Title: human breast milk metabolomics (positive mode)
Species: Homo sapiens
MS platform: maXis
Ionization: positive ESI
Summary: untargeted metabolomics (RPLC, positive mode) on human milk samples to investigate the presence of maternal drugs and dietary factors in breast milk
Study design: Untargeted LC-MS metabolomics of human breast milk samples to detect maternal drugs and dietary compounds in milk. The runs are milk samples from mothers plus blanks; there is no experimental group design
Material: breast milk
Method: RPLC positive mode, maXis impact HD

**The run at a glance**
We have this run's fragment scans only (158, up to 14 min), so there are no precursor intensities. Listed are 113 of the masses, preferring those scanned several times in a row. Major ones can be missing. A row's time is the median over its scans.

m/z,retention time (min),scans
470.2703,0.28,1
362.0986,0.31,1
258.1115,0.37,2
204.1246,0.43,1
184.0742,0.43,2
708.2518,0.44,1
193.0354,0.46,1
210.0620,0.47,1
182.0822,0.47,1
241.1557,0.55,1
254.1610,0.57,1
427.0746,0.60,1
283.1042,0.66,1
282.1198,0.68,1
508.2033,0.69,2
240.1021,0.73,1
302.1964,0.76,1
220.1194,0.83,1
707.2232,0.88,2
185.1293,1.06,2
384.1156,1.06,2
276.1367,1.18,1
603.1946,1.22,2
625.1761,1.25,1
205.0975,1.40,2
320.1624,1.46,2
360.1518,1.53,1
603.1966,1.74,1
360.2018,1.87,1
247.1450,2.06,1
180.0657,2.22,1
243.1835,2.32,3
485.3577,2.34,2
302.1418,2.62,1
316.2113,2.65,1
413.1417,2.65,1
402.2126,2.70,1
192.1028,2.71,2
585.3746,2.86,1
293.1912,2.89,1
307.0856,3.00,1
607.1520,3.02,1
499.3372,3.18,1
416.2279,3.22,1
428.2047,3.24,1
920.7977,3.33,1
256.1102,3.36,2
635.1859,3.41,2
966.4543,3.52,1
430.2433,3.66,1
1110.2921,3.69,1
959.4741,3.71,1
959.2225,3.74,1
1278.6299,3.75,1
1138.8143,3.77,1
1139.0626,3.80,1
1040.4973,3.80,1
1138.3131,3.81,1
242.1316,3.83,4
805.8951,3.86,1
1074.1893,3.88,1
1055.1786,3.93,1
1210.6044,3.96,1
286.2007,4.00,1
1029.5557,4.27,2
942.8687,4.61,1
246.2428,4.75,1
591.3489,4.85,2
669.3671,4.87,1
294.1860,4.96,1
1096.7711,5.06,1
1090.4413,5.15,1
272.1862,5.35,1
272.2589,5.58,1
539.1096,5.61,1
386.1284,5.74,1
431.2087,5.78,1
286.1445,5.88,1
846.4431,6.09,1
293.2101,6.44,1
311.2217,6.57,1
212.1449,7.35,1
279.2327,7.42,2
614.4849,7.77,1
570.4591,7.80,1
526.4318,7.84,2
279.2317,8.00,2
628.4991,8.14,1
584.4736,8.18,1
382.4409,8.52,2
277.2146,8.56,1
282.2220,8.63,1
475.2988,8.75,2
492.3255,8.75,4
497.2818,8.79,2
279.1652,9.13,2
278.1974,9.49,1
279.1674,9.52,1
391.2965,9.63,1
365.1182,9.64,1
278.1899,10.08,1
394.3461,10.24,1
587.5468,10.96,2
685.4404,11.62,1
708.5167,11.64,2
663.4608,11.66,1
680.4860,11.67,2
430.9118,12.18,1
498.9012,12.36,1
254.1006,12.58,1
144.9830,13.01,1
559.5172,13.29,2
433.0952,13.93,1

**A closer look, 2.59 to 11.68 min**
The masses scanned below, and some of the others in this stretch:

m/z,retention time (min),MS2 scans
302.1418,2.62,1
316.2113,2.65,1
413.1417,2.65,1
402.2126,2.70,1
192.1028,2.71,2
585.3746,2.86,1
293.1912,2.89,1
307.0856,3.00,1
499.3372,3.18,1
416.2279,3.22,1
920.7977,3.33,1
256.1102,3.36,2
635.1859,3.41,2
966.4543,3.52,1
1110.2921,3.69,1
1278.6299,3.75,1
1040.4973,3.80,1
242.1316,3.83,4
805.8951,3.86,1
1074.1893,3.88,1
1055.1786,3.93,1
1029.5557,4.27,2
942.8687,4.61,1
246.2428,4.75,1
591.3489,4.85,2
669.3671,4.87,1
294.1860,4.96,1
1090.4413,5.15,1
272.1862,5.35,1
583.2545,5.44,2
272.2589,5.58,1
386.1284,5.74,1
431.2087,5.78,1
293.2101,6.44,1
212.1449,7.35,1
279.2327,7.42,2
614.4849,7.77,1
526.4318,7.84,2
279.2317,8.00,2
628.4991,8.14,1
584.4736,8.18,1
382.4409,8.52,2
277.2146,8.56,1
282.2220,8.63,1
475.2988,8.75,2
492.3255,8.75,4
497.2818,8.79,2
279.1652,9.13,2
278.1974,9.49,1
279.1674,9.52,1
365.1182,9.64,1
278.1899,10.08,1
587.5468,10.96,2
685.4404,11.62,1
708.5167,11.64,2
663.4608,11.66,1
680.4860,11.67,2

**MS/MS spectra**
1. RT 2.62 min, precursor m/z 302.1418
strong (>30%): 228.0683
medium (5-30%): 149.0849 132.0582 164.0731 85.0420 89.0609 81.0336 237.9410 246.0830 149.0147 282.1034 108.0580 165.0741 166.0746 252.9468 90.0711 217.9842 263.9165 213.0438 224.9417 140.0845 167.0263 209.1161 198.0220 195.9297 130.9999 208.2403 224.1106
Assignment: Small ions: 89.0609 C4H9O2+. Tentative formulas, best first: C14H24NO4S+, score 0.15.

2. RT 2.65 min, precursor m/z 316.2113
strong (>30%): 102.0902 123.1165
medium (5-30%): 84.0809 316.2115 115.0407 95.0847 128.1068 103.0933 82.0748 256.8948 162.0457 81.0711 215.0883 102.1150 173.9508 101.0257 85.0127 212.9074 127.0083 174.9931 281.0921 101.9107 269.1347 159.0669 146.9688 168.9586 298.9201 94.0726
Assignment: Ion formula probably C16H30NO5+. (p = 0.56).
Peak formulas, by exact mass: 81.0711 C6H9+; 84.0809 C5H10N+; 95.0847 C7H11+; 102.0902 C5H12NO+; 115.0407 C5H7O3+; 123.1165 C9H15+; 128.1068 C7H14NO+; 159.0669 C7H11O4+; 316.2115 precursor
Candidates for C16H29NO5 [M+H]+, with the chance of each: COC(=O)CCC(=O)OCCN1C(C)(C)CC(O)CC1(C)C 40%; something else 60%

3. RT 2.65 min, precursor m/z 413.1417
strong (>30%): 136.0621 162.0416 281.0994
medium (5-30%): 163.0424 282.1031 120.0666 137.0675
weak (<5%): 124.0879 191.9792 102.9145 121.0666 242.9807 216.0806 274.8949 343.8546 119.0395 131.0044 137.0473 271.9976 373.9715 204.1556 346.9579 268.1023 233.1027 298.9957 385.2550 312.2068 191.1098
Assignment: C15H20N6O8, [M+H]+: N6-Threonylcarbamoyladenosine or an isomer (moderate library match). O=C(O)C(NC(=O)Nc1ncnc2c1ncn2C1OC(CO)C(O)C1O)C(C)O.
Peak formulas, by exact mass: 120.0666 C4H10NO3+; 281.0994 C10H13N6O4+

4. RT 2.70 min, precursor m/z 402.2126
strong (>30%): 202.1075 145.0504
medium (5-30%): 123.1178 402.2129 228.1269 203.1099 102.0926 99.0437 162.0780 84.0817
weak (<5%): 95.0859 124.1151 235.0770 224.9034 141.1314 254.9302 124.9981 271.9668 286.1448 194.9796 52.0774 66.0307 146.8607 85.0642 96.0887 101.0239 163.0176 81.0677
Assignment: Likely formula C19H31NO8 ([M+H]+, ion C19H32NO8+). (p = 0.94). Likely class: Carboxylic acids and derivatives.
Peak formulas, by exact mass: 84.0817 C5H10N+; 99.0437 C5H7O2+; 102.0926 C5H12NO+; 123.1178 C9H15+; 145.0504 C6H9O4+; 162.0780 C6H12NO4+; 202.1075 C9H16NO4+; 402.2129 precursor
Candidates for C19H31NO8 [M+H]+, with the chance of each: CC1(C)CC(OC(=O)CCC(=O)O)CC(C)(C)N1CCOC(=O)CCC(=O)O (in silico) 22%; something else 78%

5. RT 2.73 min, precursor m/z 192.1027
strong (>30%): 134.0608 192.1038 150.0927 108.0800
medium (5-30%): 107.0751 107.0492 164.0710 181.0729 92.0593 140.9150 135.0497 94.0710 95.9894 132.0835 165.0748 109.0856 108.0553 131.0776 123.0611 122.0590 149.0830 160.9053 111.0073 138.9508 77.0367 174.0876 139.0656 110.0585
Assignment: The ion is C11H14NO2+. (p = 0.99).
Peak formulas, by exact mass: 107.0492 C7H7O+; 108.0800 C7H10N+; 122.0590 C7H8NO+; 134.0608 C8H8NO+; 150.0927 C9H12NO+; 164.0710 C9H10NO2+; 192.1038 precursor

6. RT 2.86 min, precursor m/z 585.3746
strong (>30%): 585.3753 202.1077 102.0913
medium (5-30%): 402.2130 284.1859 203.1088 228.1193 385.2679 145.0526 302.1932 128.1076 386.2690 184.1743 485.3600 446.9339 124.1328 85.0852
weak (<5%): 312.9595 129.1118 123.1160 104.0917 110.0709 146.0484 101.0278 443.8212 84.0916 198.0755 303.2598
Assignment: Ion formula probably C30H53N2O9+. (p = 0.74).
Peak formulas, by exact mass: 102.0913 C5H12NO+; 123.1160 C9H15+; 128.1076 C7H14NO+; 198.0755 C9H12NO4+; 202.1077 C9H16NO4+; 284.1859 C15H26NO4+; 302.1932 C22H24N+; 385.2679 C20H37N2O5+; 402.2130 C19H32NO8+; 485.3600 C26H49N2O6+; 585.3753 precursor

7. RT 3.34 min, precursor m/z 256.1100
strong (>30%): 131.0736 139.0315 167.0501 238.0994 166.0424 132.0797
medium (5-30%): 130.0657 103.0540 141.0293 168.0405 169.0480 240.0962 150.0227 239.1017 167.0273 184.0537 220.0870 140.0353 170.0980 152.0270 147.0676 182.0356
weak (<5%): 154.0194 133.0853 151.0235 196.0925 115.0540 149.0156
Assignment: Formula C13H18ClNO2, ion [M+H]+. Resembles Radafaxine (CC1NC(C)(C)COC1(O)c1cccc(Cl)c1) but not peak for peak; possibly an isomer.
Peak formulas, by exact mass: 103.0540 C8H7+; 115.0540 C9H7+; 130.0657 C9H8N+; 139.0315 C8H8Cl+; 152.0270 C8H7ClN+; 166.0424 C9H9ClN+; 167.0273 C9H8ClO+; 170.0980 C12H12N+; 184.0537 C9H11ClNO+; 238.0994 C13H17ClNO+

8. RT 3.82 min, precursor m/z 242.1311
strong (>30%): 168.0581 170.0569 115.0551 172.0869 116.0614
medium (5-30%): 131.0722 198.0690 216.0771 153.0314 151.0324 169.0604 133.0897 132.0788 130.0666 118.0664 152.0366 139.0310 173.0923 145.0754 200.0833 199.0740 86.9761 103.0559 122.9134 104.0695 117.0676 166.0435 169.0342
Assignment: Tentatively threo-Dihydrobupropion, CC(NC(C)(C)C)C(O)c1cccc(Cl)c1 (C13H20ClNO, [M+H]+).

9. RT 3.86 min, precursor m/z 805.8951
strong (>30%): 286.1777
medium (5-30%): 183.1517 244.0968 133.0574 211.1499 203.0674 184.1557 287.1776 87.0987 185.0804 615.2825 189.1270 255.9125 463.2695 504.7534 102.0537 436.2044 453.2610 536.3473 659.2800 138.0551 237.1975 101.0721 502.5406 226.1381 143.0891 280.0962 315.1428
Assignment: Small ions: 102.0537 C4H8NO2+, 101.0721 C4H9N2O+.

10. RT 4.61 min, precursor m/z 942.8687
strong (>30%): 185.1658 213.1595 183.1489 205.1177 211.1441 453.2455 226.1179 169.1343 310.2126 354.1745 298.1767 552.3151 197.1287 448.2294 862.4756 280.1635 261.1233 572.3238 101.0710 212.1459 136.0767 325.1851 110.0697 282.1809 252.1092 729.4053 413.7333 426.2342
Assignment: Small ions: 101.0710 C4H9N2O+.

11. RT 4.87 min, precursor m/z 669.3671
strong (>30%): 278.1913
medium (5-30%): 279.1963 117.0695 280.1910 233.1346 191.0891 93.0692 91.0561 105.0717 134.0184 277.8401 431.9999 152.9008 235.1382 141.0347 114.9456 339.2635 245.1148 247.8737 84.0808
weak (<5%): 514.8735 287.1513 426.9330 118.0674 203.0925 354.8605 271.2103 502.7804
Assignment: Ion formula probably C42H50N2NaO4+. This scan alone may not settle the call. (p = 0.89).
Peak formulas, by exact mass: 84.0808 C5H10N+; 91.0561 C7H7+; 105.0717 C8H9+; 117.0695 C9H9+; 233.1346 C18H17+; 245.1148 C13H18NaO3+; 287.1513 C18H20N2Na+
Candidates for C21H25NO2 [2M+Na]+, with the chance of each: CN(C)CCCC1(OC=O)c2ccccc2CCc2ccccc21 (in silico) 12%; something else 88%

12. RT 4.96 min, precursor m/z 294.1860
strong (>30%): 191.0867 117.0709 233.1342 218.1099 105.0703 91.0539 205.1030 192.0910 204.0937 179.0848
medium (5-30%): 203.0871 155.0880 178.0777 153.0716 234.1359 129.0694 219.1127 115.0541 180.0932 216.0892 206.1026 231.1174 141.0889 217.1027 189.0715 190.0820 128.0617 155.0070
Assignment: The ion is C20H24NO+. (p = 1.00). Likely class: Dibenzocycloheptenes.
Peak formulas, by exact mass: 91.0539 C7H7+; 105.0703 C8H9+; 115.0541 C9H7+; 117.0709 C9H9+; 129.0694 C10H9+; 153.0716 C12H9+; 179.0848 C14H11+; 191.0867 C15H11+; 205.1030 C16H13+; 217.1027 C17H13+; 231.1174 C18H15+; 233.1342 C18H17+

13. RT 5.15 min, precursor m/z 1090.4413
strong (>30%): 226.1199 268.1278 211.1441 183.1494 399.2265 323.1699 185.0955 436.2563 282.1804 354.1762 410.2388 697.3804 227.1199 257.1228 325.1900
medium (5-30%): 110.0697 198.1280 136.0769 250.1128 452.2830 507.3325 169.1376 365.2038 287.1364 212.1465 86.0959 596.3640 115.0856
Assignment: Small ions: 115.0856 C5H11N2O+, 86.0959 C5H12N+. Possible markers: 86.0959 (leucine or isoleucine immonium).

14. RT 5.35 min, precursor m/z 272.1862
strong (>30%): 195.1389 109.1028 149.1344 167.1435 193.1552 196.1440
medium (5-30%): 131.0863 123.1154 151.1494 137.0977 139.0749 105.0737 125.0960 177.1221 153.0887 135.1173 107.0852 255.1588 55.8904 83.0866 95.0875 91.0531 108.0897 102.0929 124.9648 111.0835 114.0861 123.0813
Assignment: Likely formula C14H22O4 ([M+NH4]+, ion C14H26NO4+). (p = 0.92).
Peak formulas, by exact mass: 83.0866 C6H11+; 91.0531 C7H7+; 107.0852 C8H11+; 109.1028 C8H13+; 123.0813 C8H11O+; 123.1154 C9H15+; 125.0960 C8H13O+; 131.0863 C10H11+; 135.1173 C10H15+; 137.0977 C9H13O+; 139.0749 C8H11O2+; 149.1344 C11H17+; 151.1494 C11H19+; 167.1435 C11H19O+; 195.1389 C12H19O2+; 255.1588 C14H23O4+

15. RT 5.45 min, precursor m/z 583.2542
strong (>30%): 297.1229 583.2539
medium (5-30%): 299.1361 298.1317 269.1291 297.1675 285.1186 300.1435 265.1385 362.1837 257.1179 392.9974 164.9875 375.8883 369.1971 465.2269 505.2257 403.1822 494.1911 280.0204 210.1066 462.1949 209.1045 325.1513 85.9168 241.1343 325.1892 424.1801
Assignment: Ion formula probably C33H35N4O6+. (p = 0.58).
Peak formulas, by exact mass: 241.1343 C15H17N2O+; 257.1179 C16H17O3+; 265.1385 C10H21N2O6+; 269.1291 C16H17N2O2+; 285.1186 C11H17N4O5+; 299.1361 C12H19N4O5+; 300.1435 C14H22NO6+; 325.1513 C14H21N4O5+; 369.1971 C25H25N2O+; 403.1822 C28H23N2O+; 494.1911 C33H24N3O2+; 505.2257 C31H29N4O3+; 583.2539 precursor
Candidates for C33H34N4O6 [M+H]+, with the chance of each: C=CC1=C(C)C(=O)NC1=Cc1[nH]c(Cc2[nH]c3c(c2CCC(=O)O)C(C)C2=C(C=C)C(=O)NC2=C3)c(CCC(=O)O)c1C 6%; COc1cn2c(c(Cc3c4n(cc(OC)c3=O)-c3c(ccnc3CC(C)C)C4O)c1=O)C(=O)c1ccnc(CC(C)C)c1-2 (in silico) 4%; something else 90%

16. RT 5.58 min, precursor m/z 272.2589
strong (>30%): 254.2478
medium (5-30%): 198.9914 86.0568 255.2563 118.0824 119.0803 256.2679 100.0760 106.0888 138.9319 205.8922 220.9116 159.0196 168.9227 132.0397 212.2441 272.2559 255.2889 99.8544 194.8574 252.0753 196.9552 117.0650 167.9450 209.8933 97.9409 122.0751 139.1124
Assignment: The ion is C16H34NO2+. (p = 0.98).
Peak formulas, by exact mass: 100.0760 C5H10NO+; 139.1124 C9H15O+; 254.2478 C16H32NO+; 272.2559 precursor

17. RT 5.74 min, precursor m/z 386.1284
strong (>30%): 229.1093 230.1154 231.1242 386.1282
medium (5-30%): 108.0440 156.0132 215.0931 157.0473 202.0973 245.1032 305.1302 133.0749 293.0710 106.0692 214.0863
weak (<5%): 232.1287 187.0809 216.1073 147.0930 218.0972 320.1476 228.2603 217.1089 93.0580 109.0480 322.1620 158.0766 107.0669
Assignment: Likely formula C18H19N5O3S ([M+H]+, ion C18H20N5O3S+). (p = 0.94). Likely class: Benzene and substituted derivatives.
Peak formulas, by exact mass: 106.0692 C4H12NS+; 108.0440 C6H6NO+; 133.0749 C8H9N2+; 147.0930 C9H11N2+; 156.0132 C6H6NO2S+; 187.0809 C9H15O2S+; 202.0973 C11H12N3O+; 214.0863 C13H12NO2+; 215.0931 C11H11N4O+; 229.1093 C12H13N4O+; 231.1242 C12H15N4O+; 245.1032 C12H13N4O2+; 293.0710 C12H13N4O3S+; 386.1282 precursor
Candidates for C18H19N5O3S [M+H]+, with the chance of each: Nc1ccc(S(=O)(=O)Nc2nc3ccccc3nc2N2CCOCC2)cc1 11%; something else 89%

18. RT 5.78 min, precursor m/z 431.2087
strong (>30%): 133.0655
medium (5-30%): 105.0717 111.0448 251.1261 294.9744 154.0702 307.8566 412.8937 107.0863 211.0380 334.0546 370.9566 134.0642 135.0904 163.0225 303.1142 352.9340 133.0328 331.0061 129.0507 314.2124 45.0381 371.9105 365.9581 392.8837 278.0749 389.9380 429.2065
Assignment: Ion formula probably C24H31O7+. This scan alone may not settle the call. (p = 0.77).
Peak formulas, by exact mass: 105.0717 C8H9+; 107.0863 C8H11+; 111.0448 C6H7O2+; 133.0655 C9H9O+; 163.0225 C5H7O6+; 211.0380 C13H7O3+; 251.1261 C14H19O4+

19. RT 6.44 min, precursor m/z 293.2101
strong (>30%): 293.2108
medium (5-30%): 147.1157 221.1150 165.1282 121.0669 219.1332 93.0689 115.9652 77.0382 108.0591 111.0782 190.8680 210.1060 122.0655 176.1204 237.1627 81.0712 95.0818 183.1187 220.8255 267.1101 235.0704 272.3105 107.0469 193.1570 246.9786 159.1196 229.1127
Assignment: The ion is C18H29O3+. This scan alone may not settle the call.

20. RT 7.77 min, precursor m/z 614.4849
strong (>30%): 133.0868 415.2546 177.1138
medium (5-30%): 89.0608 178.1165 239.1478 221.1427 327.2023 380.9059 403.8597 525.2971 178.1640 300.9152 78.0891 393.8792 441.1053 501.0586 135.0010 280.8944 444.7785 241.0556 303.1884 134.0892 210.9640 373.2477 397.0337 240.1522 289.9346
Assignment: Likely formula C31H64O10 ([M+NH4]+, ion C31H68NO10+). (p = 0.73).
Peak formulas, by exact mass: 89.0608 C4H9O2+; 133.0868 C6H13O3+; 177.1138 C8H17O4+; 239.1478 C10H23O6+; 241.0556 C7H13O9+; 327.2023 C14H31O8+; 415.2546 C18H39O10+
Candidates for C31H64O10 [M+NH4]+, with the chance of each: CCCCCCCCCCCCCOCCOCCOCCOCCOCCOCCOCCOCCOCCO 23%; CC(C)CCCCCCCCCCOCCOCCOCCOCCOCCOCCOCCOCCOCCO 3%; something else 74%

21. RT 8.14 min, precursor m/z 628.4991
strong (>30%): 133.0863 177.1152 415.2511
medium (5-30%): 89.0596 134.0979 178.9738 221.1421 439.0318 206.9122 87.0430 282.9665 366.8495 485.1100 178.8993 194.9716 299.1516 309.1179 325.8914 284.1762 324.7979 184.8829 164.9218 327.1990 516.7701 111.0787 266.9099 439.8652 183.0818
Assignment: Ion formula probably C32H70NO10+. (p = 0.59).
Peak formulas, by exact mass: 87.0430 C4H7O2+; 89.0596 C4H9O2+; 133.0863 C6H13O3+; 183.0818 C13H11O+; 299.1516 C15H23O6+; 415.2511 C18H39O10+

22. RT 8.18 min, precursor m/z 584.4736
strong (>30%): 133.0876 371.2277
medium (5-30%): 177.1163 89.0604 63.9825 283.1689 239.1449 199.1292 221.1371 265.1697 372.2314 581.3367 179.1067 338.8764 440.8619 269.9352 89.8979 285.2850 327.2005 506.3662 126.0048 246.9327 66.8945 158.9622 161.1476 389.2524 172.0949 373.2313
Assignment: Ion formula probably C30H66NO9+. (p = 0.76).
Peak formulas, by exact mass: 89.0604 C4H9O2+; 133.0876 C6H13O3+; 179.1067 C11H15O2+; 221.1371 C10H21O5+; 239.1449 C17H19O+; 327.2005 C14H31O8+; 371.2277 C16H35O9+

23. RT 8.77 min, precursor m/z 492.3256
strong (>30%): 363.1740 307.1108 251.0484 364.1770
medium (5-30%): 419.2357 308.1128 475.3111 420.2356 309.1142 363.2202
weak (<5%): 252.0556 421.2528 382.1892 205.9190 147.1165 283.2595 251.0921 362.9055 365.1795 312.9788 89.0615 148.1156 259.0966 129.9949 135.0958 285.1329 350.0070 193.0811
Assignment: Tentatively bis(2,4-ditert-butylphenyl) hydrogen phosphate, CC(C)(C)c1ccc(OP(=O)(O)Oc2ccc(C(C)(C)C)cc2C(C)(C)C)c(C(C)(C)C)c1 (C28H43O4P, [M+NH4]+). (p = 0.61). Likely class: Organic phosphoric acids and derivatives.
Peak formulas, by exact mass: 307.1108 C16H20O4P+; 363.1740 C20H28O4P+; 419.2357 C24H36O4P+
Candidates for C28H43O4P [M+NH4]+, with the chance of each: bis(2,4-ditert-butylphenyl) hydrogen phosphate, CC(C)(C)c1ccc(OP(=O)(O)Oc2ccc(C(C)(C)C)cc2C(C)(C)C)c(C(C)(C)C)c1 61%; bis(2,6-ditert-butylphenyl) hydrogen phosphate, CC(C)(C)c1cccc(C(C)(C)C)c1OP(=O)(O)Oc1c(C(C)(C)C)cccc1C(C)(C)C 4%; bis(3,5-ditert-butylphenyl) hydrogen phosphate, CC(C)(C)c1cc(OP(=O)(O)Oc2cc(C(C)(C)C)cc(C(C)(C)C)c2)cc(C(C)(C)C)c1 3%; something else 32%

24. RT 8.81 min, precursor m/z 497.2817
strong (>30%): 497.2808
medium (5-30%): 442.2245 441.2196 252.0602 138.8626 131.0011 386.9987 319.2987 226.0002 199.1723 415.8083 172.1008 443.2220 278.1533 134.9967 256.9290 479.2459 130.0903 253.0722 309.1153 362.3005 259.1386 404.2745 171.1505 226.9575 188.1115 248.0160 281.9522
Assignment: Comes out with scan 23, and together they fit one molecule, C28H43O4P, as [M+NH4]+ there and [M+Na]+ here. So this ion is probably C28H43NaO4P+.

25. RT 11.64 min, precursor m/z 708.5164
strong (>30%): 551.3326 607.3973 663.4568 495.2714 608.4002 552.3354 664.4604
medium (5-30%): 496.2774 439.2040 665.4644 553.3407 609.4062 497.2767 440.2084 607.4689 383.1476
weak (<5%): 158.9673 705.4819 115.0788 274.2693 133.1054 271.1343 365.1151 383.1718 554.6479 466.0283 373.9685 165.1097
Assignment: Mass differences fit C2H7N to 663.4568. Tentative formulas, best first: C37H75NO9P+, score 0.26.

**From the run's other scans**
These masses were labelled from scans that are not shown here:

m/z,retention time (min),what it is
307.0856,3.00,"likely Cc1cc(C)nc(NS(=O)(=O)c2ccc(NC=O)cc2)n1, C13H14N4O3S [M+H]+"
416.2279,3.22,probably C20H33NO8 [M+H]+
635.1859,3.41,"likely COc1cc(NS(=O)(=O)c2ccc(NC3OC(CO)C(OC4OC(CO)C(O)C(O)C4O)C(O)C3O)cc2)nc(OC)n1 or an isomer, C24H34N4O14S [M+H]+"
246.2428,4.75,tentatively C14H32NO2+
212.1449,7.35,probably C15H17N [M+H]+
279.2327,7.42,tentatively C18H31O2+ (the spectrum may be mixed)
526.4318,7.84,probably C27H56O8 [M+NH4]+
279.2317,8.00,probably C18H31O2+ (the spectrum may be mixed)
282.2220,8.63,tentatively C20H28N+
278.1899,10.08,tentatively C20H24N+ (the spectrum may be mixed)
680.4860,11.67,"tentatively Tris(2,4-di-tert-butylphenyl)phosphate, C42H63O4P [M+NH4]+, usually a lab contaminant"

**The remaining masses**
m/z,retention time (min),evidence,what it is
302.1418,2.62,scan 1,not assigned
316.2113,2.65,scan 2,tentatively C16H30NO5+
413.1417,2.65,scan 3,"tentatively N6-Threonylcarbamoyladenosine or an isomer, C15H20N6O8 [M+H]+"
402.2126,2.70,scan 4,probably C19H31NO8 [M+H]+
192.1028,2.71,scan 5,C11H14NO2+
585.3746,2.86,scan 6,tentatively C30H53N2O9+
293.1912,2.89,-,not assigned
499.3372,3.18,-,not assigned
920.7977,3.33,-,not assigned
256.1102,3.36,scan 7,"tentatively Radafaxine or an isomer, C13H18ClNO2 [M+H]+"
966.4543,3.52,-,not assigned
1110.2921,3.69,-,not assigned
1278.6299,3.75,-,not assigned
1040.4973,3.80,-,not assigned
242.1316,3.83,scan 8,"tentatively threo-Dihydrobupropion, C13H20ClNO [M+H]+"
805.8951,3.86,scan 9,not assigned
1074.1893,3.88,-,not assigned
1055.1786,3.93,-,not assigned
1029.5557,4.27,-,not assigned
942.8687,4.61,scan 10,not assigned
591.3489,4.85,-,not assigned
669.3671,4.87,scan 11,tentatively C42H50N2NaO4+
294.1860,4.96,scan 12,C20H24NO+
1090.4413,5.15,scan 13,not assigned
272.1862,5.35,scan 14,probably C14H22O4 [M+NH4]+
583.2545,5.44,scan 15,tentatively C33H35N4O6+
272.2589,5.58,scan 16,C16H34NO2+
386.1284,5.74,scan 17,probably C18H19N5O3S [M+H]+
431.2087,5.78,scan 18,tentatively C24H31O7+
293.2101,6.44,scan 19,probably C18H29O3+
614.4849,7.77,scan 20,probably C31H64O10 [M+NH4]+
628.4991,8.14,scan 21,tentatively C32H70NO10+
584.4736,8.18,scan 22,tentatively C30H66NO9+
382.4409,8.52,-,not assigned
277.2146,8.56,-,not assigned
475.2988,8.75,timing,"probably [M+H]+ of the molecule that gives 492.3255 (C28H43O4P), usually a lab contaminant"
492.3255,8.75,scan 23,"tentatively bis(2,4-ditert-butylphenyl) hydrogen phosphate, C28H43O4P [M+NH4]+, usually a lab contaminant"
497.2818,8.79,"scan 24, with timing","probably [M+Na]+ of the molecule that gives 492.3255 (C28H43O4P), usually a lab contaminant"
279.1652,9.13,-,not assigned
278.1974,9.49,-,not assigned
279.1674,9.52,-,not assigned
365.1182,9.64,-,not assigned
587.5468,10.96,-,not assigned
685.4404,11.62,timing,"probably [M+Na]+ of the molecule that gives 680.4860 (tentatively Tris(2,4-di-tert-butylphenyl)phosphate), usually a lab contaminant"
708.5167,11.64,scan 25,not assigned
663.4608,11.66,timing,"probably [M+H]+ of the molecule that gives 680.4860 (tentatively Tris(2,4-di-tert-butylphenyl)phosphate), usually a lab contaminant"

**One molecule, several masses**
- At 8.75 min, 3 masses probably come from one molecule, tentatively bis(2,4-ditert-butylphenyl) hydrogen phosphate (C28H43O4P), usually a lab contaminant: 492.3255 [M+NH4]+, 475.2988 [M+H]+ and 497.2818 [M+Na]+.
- At 11.67 min, 3 masses probably come from one molecule, tentatively Tris(2,4-di-tert-butylphenyl)phosphate (C42H63O4P), usually a lab contaminant: 680.4860 [M+NH4]+, 663.4608 [M+H]+ and 685.4404 [M+Na]+.